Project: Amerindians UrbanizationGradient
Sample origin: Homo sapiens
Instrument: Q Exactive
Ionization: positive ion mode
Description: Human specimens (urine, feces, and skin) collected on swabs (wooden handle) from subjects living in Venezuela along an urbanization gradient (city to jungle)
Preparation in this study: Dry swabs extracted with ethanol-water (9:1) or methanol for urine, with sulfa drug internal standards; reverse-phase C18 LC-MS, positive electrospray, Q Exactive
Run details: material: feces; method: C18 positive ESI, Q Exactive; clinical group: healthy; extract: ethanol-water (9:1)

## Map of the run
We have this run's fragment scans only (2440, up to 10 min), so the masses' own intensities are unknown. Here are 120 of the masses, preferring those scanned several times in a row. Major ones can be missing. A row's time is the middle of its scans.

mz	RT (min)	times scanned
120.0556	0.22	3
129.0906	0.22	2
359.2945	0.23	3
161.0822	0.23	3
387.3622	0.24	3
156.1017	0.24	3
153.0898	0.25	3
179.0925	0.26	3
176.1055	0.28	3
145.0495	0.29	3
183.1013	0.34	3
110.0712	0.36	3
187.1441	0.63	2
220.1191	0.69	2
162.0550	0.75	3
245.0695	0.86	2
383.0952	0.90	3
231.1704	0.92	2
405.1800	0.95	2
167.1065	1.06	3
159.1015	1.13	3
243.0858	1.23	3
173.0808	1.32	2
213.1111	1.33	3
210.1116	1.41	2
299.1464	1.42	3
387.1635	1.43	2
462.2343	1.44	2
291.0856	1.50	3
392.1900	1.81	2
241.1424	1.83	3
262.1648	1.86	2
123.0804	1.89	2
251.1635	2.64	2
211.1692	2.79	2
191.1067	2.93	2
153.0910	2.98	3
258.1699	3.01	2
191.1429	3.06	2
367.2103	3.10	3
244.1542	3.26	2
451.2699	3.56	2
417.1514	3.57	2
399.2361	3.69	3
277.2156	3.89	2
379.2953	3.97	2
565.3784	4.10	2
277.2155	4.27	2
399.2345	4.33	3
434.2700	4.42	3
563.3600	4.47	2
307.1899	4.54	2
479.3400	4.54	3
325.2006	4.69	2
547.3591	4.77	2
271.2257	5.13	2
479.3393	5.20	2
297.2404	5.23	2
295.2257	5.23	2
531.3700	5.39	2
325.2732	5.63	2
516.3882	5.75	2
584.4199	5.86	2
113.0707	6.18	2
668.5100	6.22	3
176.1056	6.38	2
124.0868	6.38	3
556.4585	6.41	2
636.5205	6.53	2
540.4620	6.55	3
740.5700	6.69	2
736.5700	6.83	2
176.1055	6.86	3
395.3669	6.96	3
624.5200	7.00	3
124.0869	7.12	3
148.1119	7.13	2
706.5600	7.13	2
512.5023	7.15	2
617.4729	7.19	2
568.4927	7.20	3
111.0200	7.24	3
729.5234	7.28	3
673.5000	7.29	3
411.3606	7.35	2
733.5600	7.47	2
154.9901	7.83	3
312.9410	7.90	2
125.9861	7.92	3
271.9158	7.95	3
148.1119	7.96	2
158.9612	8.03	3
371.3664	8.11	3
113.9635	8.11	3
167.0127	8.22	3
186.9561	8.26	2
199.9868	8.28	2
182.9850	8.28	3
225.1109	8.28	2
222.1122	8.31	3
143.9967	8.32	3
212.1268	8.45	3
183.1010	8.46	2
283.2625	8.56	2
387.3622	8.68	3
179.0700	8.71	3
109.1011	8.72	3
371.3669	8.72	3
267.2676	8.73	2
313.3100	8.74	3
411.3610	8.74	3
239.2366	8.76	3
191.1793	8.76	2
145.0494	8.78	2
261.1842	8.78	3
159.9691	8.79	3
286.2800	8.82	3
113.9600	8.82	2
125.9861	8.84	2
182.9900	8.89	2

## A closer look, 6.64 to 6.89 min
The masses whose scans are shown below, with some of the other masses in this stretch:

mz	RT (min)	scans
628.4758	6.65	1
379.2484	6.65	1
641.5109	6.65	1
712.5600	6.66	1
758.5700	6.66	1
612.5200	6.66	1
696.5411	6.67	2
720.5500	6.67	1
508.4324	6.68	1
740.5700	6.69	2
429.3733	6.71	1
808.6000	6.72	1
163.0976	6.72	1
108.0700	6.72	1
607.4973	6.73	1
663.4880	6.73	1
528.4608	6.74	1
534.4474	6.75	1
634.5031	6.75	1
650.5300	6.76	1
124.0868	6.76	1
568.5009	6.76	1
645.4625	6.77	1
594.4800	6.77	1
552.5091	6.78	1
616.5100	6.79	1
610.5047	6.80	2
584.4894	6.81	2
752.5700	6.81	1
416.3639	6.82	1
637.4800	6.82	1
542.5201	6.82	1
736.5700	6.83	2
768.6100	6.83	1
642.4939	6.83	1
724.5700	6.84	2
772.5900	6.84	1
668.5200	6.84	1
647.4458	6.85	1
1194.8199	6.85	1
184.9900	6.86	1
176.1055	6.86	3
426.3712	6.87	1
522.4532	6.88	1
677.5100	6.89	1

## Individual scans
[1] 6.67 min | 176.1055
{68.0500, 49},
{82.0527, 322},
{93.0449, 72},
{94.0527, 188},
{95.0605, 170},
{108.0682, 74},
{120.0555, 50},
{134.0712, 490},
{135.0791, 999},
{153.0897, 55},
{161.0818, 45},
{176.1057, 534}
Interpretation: Fragments with one fitting formula: 134.0712 C7H8N3+, 120.0555 C6H6N3+.

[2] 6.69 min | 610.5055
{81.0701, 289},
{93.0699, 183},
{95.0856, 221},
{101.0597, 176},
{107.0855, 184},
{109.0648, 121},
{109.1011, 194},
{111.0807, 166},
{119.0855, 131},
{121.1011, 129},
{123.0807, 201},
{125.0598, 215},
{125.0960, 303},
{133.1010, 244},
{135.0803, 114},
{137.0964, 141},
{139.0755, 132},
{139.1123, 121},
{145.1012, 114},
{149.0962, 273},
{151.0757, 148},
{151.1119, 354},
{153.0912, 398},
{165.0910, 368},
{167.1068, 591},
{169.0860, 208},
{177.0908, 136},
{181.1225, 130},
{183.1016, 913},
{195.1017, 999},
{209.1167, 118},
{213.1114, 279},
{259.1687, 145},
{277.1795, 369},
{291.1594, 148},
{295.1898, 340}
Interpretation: Fragments with one fitting formula: 151.1119 C10H15O+, 149.0962 C10H13O+, 125.0598 C7H9O2+, 95.0856 C7H11+, 81.0701 C6H9+. Formula candidates: C36H68NO6+, score 0.56.

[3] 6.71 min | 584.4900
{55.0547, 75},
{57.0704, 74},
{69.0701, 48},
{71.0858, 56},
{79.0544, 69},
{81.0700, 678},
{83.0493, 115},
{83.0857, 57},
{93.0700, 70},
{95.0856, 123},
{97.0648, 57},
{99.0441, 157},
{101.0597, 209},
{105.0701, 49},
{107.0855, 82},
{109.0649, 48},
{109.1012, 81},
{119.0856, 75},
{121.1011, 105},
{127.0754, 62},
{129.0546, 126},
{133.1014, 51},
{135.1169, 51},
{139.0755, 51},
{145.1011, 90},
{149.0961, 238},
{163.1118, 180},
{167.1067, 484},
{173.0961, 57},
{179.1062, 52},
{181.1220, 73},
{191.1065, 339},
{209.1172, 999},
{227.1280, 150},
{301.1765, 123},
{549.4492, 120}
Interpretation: Fragments with one fitting formula: 163.1118 C11H15O+, 149.0961 C10H13O+, 101.0597 C5H9O2+, 99.0441 C5H7O2+, 81.0700 C6H9+. Formula candidates: C34H66NO6+, score 0.59. If right, neutral C34H62O6, [M+NH4]+.

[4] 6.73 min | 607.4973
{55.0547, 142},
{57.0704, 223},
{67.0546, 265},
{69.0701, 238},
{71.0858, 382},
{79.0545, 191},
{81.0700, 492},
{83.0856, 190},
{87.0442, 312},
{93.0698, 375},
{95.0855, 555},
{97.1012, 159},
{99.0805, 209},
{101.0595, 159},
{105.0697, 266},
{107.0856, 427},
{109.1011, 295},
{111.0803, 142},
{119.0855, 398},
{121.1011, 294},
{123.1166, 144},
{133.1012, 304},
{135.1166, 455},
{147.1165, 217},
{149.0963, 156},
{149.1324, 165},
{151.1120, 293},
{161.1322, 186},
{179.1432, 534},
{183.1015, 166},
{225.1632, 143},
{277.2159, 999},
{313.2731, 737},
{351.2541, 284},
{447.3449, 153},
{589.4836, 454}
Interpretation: Peaks explained: 589.4836 C37H65O5+, 313.2731 C19H37O3+, 277.2159 C18H29O2+, 179.1432 C12H19O+, 95.0855 C7H11+, 81.0700 C6H9+. Ion formula probably C37H67O6+.

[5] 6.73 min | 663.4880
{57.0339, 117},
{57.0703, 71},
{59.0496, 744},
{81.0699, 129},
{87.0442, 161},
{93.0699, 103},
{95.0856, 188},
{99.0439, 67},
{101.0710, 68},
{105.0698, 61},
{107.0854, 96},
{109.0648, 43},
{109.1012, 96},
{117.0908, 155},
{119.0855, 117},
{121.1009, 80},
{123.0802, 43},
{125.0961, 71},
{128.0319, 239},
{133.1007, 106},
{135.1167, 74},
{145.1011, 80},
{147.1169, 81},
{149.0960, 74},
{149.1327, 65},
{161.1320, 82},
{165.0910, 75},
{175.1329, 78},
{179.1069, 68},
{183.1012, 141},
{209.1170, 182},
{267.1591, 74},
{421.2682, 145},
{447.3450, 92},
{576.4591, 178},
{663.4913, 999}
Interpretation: Likely formula C36H68N2O7 ([M+Na]+, ion C36H68N2NaO7+). Another ion of the same compound would help confirm this. Confidence 0.78.

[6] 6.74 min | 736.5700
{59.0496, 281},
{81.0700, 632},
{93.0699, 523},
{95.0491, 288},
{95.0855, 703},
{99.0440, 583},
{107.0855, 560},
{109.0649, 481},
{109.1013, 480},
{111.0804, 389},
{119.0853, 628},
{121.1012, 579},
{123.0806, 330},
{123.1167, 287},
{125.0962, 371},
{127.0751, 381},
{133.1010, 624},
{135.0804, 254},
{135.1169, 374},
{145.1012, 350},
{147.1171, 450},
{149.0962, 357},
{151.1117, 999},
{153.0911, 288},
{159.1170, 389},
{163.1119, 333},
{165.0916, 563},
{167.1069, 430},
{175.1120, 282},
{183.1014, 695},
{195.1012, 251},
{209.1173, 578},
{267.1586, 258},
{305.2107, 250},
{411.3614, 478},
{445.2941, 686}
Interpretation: Fragments with one fitting formula: 165.0916 C10H13O2+, 119.0853 C9H11+, 99.0440 C5H7O2+, 95.0855 C7H11+, 81.0700 C6H9+. Formula candidates: C43H78NO8+, score 0.60. If right, neutral C43H77NO8, [M+H]+.

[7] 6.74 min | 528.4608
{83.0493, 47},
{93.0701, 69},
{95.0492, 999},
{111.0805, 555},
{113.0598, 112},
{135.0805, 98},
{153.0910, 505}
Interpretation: Formula candidates: C31H62NO5+, score 0.84. If right, neutral C31H58O5, [M+NH4]+. Assuming C31H62NO5+: fragments: 111.0805 C7H11O+, 95.0492 C6H7O+.

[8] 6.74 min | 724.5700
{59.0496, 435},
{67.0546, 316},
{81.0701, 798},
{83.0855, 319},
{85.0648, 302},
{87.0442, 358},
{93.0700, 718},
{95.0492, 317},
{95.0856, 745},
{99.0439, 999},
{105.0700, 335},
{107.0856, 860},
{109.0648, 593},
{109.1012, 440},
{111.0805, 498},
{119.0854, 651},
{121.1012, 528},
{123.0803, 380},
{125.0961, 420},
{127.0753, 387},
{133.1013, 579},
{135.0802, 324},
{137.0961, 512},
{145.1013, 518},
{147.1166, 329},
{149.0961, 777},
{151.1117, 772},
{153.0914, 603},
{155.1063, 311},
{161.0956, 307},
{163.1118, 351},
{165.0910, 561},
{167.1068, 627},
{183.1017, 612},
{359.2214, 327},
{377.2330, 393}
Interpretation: Ion formula probably C42H78NO8+. A better scan would help confirm this. Confidence 0.81.

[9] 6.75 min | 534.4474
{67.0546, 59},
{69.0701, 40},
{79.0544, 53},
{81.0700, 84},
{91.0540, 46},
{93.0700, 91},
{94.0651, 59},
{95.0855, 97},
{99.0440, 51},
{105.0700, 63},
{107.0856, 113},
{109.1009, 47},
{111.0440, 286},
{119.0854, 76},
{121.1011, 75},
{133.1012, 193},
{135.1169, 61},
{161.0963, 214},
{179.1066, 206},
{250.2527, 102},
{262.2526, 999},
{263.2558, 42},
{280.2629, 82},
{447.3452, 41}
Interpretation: Fragments with one fitting formula: 119.0854 C9H11+, 107.0856 C8H11+, 95.0855 C7H11+, 93.0700 C7H9+, 81.0700 C6H9+. Formula candidates: C28H60N3O6+, score 0.23.

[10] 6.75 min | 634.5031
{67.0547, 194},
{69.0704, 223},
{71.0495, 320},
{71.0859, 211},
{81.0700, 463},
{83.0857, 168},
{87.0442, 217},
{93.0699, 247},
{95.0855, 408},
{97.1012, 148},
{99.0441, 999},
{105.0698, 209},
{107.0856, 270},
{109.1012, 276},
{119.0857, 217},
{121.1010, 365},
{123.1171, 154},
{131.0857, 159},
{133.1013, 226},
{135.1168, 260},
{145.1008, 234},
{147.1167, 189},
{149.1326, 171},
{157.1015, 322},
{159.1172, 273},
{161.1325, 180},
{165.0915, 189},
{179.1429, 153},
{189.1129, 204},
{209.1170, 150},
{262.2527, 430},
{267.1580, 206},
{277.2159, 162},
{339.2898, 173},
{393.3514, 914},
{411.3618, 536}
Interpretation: Ion formula probably C38H68NO6+. Another ion of the same compound would help confirm this. Confidence 0.55.

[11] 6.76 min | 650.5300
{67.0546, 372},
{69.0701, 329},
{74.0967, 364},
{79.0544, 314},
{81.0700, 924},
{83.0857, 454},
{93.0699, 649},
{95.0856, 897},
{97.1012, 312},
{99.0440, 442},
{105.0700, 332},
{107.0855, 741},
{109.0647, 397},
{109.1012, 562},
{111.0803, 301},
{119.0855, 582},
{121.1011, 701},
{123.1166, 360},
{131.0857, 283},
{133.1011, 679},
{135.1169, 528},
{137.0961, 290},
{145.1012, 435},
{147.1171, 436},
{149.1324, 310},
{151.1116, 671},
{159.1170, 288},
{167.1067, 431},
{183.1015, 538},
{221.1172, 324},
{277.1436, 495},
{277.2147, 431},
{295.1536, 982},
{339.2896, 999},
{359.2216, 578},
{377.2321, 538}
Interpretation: Fragments with one fitting formula: 119.0855 C9H11+, 107.0855 C8H11+, 95.0856 C7H11+, 93.0699 C7H9+, 81.0700 C6H9+. Formula candidates: C34H72N3O8+, score 0.16.

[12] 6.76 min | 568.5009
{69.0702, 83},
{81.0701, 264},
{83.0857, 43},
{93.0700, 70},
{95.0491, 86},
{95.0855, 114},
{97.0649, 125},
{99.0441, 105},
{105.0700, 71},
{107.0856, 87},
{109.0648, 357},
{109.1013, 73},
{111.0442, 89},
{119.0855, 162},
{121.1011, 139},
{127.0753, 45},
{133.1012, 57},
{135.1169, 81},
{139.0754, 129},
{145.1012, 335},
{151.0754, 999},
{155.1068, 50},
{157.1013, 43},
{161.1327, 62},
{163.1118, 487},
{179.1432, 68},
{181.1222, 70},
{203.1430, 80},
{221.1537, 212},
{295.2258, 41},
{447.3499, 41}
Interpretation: Fragments with one fitting formula: 163.1118 C11H15O+, 145.1012 C11H13+, 119.0855 C9H11+, 109.0648 C7H9O+, 81.0701 C6H9+.

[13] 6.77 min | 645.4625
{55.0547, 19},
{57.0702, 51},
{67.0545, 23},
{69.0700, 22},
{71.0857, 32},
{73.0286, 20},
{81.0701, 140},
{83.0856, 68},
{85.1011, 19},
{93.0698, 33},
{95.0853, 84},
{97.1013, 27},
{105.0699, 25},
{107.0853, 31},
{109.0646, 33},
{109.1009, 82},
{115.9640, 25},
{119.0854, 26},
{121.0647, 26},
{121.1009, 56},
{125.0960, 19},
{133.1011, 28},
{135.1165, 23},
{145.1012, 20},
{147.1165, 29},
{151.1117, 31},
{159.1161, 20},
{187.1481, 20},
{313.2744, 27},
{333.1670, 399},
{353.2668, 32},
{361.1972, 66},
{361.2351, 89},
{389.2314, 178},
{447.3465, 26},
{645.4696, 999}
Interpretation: Fragments with one fitting formula: 109.1009 C8H13+, 95.0853 C7H11+, 83.0856 C6H11+, 81.0701 C6H9+, 57.0702 C4H9+.

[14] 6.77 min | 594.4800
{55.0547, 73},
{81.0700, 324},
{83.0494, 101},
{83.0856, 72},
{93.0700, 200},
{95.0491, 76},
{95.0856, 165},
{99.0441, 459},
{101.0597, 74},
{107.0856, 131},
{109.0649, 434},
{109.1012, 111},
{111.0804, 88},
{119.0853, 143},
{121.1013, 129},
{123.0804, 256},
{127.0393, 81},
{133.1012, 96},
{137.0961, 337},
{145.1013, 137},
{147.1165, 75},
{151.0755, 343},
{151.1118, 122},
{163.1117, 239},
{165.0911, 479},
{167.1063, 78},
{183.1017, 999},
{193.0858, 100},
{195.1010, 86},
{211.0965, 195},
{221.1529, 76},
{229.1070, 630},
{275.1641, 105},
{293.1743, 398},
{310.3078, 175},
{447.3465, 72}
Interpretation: Fragments with one fitting formula: 137.0961 C9H13O+, 109.0649 C7H9O+, 99.0441 C5H7O2+, 93.0700 C7H9+, 81.0700 C6H9+.

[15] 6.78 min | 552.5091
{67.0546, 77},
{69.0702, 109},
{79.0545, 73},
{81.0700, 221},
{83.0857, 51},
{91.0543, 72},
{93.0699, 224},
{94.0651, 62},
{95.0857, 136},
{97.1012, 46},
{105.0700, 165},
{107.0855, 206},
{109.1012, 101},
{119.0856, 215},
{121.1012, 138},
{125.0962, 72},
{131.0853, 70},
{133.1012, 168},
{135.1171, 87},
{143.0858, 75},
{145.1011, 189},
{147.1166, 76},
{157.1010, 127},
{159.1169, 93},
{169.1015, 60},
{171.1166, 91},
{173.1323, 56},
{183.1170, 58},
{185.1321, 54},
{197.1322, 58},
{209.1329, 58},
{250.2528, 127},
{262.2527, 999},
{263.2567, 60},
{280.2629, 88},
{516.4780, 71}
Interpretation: Fragments with one fitting formula: 145.1011 C11H13+, 119.0856 C9H11+, 107.0855 C8H11+, 93.0699 C7H9+, 81.0700 C6H9+. Formula candidates: C33H66N3O3+, score 0.20.

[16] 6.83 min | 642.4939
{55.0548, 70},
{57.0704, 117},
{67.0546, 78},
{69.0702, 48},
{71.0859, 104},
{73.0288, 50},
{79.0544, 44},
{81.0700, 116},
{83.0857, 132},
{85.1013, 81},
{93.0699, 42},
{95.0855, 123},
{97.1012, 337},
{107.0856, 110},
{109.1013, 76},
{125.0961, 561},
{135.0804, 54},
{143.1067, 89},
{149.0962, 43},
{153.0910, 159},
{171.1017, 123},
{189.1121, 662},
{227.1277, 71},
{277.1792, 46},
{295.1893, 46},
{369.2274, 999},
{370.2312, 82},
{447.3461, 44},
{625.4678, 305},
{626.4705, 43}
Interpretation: Likely formula C36H64O8 ([M+NH4]+, ion C36H68NO8+). Another ion of the same compound would help confirm this. Confidence 0.74.

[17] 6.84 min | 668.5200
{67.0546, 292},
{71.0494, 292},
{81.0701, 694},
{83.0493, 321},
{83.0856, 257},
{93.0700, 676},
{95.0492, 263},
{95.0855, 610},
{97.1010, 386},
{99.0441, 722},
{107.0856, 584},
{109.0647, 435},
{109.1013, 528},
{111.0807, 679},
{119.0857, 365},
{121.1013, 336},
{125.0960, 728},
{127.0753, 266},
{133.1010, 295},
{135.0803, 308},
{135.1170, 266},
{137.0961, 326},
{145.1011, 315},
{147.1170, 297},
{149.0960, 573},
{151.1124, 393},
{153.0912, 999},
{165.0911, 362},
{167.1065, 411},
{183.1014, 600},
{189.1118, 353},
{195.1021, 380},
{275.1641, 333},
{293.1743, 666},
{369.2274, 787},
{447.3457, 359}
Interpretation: Fragments with one fitting formula: 111.0807 C7H11O+, 99.0441 C5H7O2+, 95.0855 C7H11+, 93.0700 C7H9+, 81.0701 C6H9+. Formula candidates: C35H75NO8P+, score 0.10.

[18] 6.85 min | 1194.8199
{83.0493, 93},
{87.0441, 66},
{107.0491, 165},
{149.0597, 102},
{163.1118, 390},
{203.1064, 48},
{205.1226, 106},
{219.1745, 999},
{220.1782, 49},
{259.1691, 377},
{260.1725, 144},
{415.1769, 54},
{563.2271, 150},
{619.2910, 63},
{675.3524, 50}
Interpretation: Assigned ions: 259.1691 C17H23O2+, 219.1745 C15H23O+, 163.1118 C11H15O+, 107.0491 C7H7O+. Best structure, with high confidence: Antioxidant 1010, CC(C)(C)c1cc(CCC(=O)OCC(COC(=O)CCc2cc(C(C)(C)C)c(O)c(C(C)(C)C)c2)(COC(=O)CCc2cc(C(C)(C)C)c(O)c(C(C)(C)C)c2)COC(=O)CCc2cc(C(C)(C)C)c(O)c(C(C)(C)C)c2)cc(C(C)(C)C)c1O (C73H108O12, [M+NH4]+). Confidence 0.91.
Structure candidates for C73H108O12 [M+NH4]+, most likely first: Antioxidant 1010, CC(C)(C)c1cc(CCC(=O)OCC(COC(=O)CCc2cc(C(C)(C)C)c(O)c(C(C)(C)C)c2)(COC(=O)CCc2cc(C(C)(C)C)c(O)c(C(C)(C)C)c2)COC(=O)CCc2cc(C(C)(C)C)c(O)c(C(C)(C)C)c2)cc(C(C)(C)C)c1O 0.91; none of these 0.09

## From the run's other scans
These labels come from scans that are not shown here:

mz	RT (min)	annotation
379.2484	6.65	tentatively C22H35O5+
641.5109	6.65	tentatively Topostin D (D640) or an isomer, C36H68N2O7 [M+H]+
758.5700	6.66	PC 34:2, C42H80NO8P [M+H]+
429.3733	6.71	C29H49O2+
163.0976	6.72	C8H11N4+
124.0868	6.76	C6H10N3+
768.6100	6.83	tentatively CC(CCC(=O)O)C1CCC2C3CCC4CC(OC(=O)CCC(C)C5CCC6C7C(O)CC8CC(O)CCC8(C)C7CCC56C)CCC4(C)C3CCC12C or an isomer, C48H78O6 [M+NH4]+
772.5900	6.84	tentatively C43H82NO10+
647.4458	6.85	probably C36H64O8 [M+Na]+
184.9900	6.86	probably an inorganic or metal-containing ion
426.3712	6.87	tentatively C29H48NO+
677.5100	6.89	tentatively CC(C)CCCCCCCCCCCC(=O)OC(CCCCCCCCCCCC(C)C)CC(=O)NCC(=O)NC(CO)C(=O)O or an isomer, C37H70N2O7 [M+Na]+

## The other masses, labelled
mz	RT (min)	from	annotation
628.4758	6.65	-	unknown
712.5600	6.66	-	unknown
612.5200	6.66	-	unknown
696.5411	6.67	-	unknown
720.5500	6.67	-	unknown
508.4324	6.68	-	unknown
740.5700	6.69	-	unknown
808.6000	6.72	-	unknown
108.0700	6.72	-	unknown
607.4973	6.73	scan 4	tentatively C37H67O6+
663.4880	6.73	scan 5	probably C36H68N2O7 [M+Na]+
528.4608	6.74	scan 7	unknown
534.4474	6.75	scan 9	unknown
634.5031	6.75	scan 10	tentatively C38H68NO6+
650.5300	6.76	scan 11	unknown
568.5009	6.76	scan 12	unknown
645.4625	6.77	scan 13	unknown
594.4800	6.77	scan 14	unknown
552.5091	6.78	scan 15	unknown
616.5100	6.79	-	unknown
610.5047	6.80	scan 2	unknown
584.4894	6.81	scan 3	unknown
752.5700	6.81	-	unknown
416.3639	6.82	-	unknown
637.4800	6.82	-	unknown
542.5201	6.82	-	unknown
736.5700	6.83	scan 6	unknown
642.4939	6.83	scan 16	probably C36H64O8 [M+NH4]+
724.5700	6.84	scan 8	tentatively C42H78NO8+
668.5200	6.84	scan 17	unknown
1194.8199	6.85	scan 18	Antioxidant 1010, C73H108O12 [M+NH4]+, usually a lab contaminant
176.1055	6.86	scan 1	unknown
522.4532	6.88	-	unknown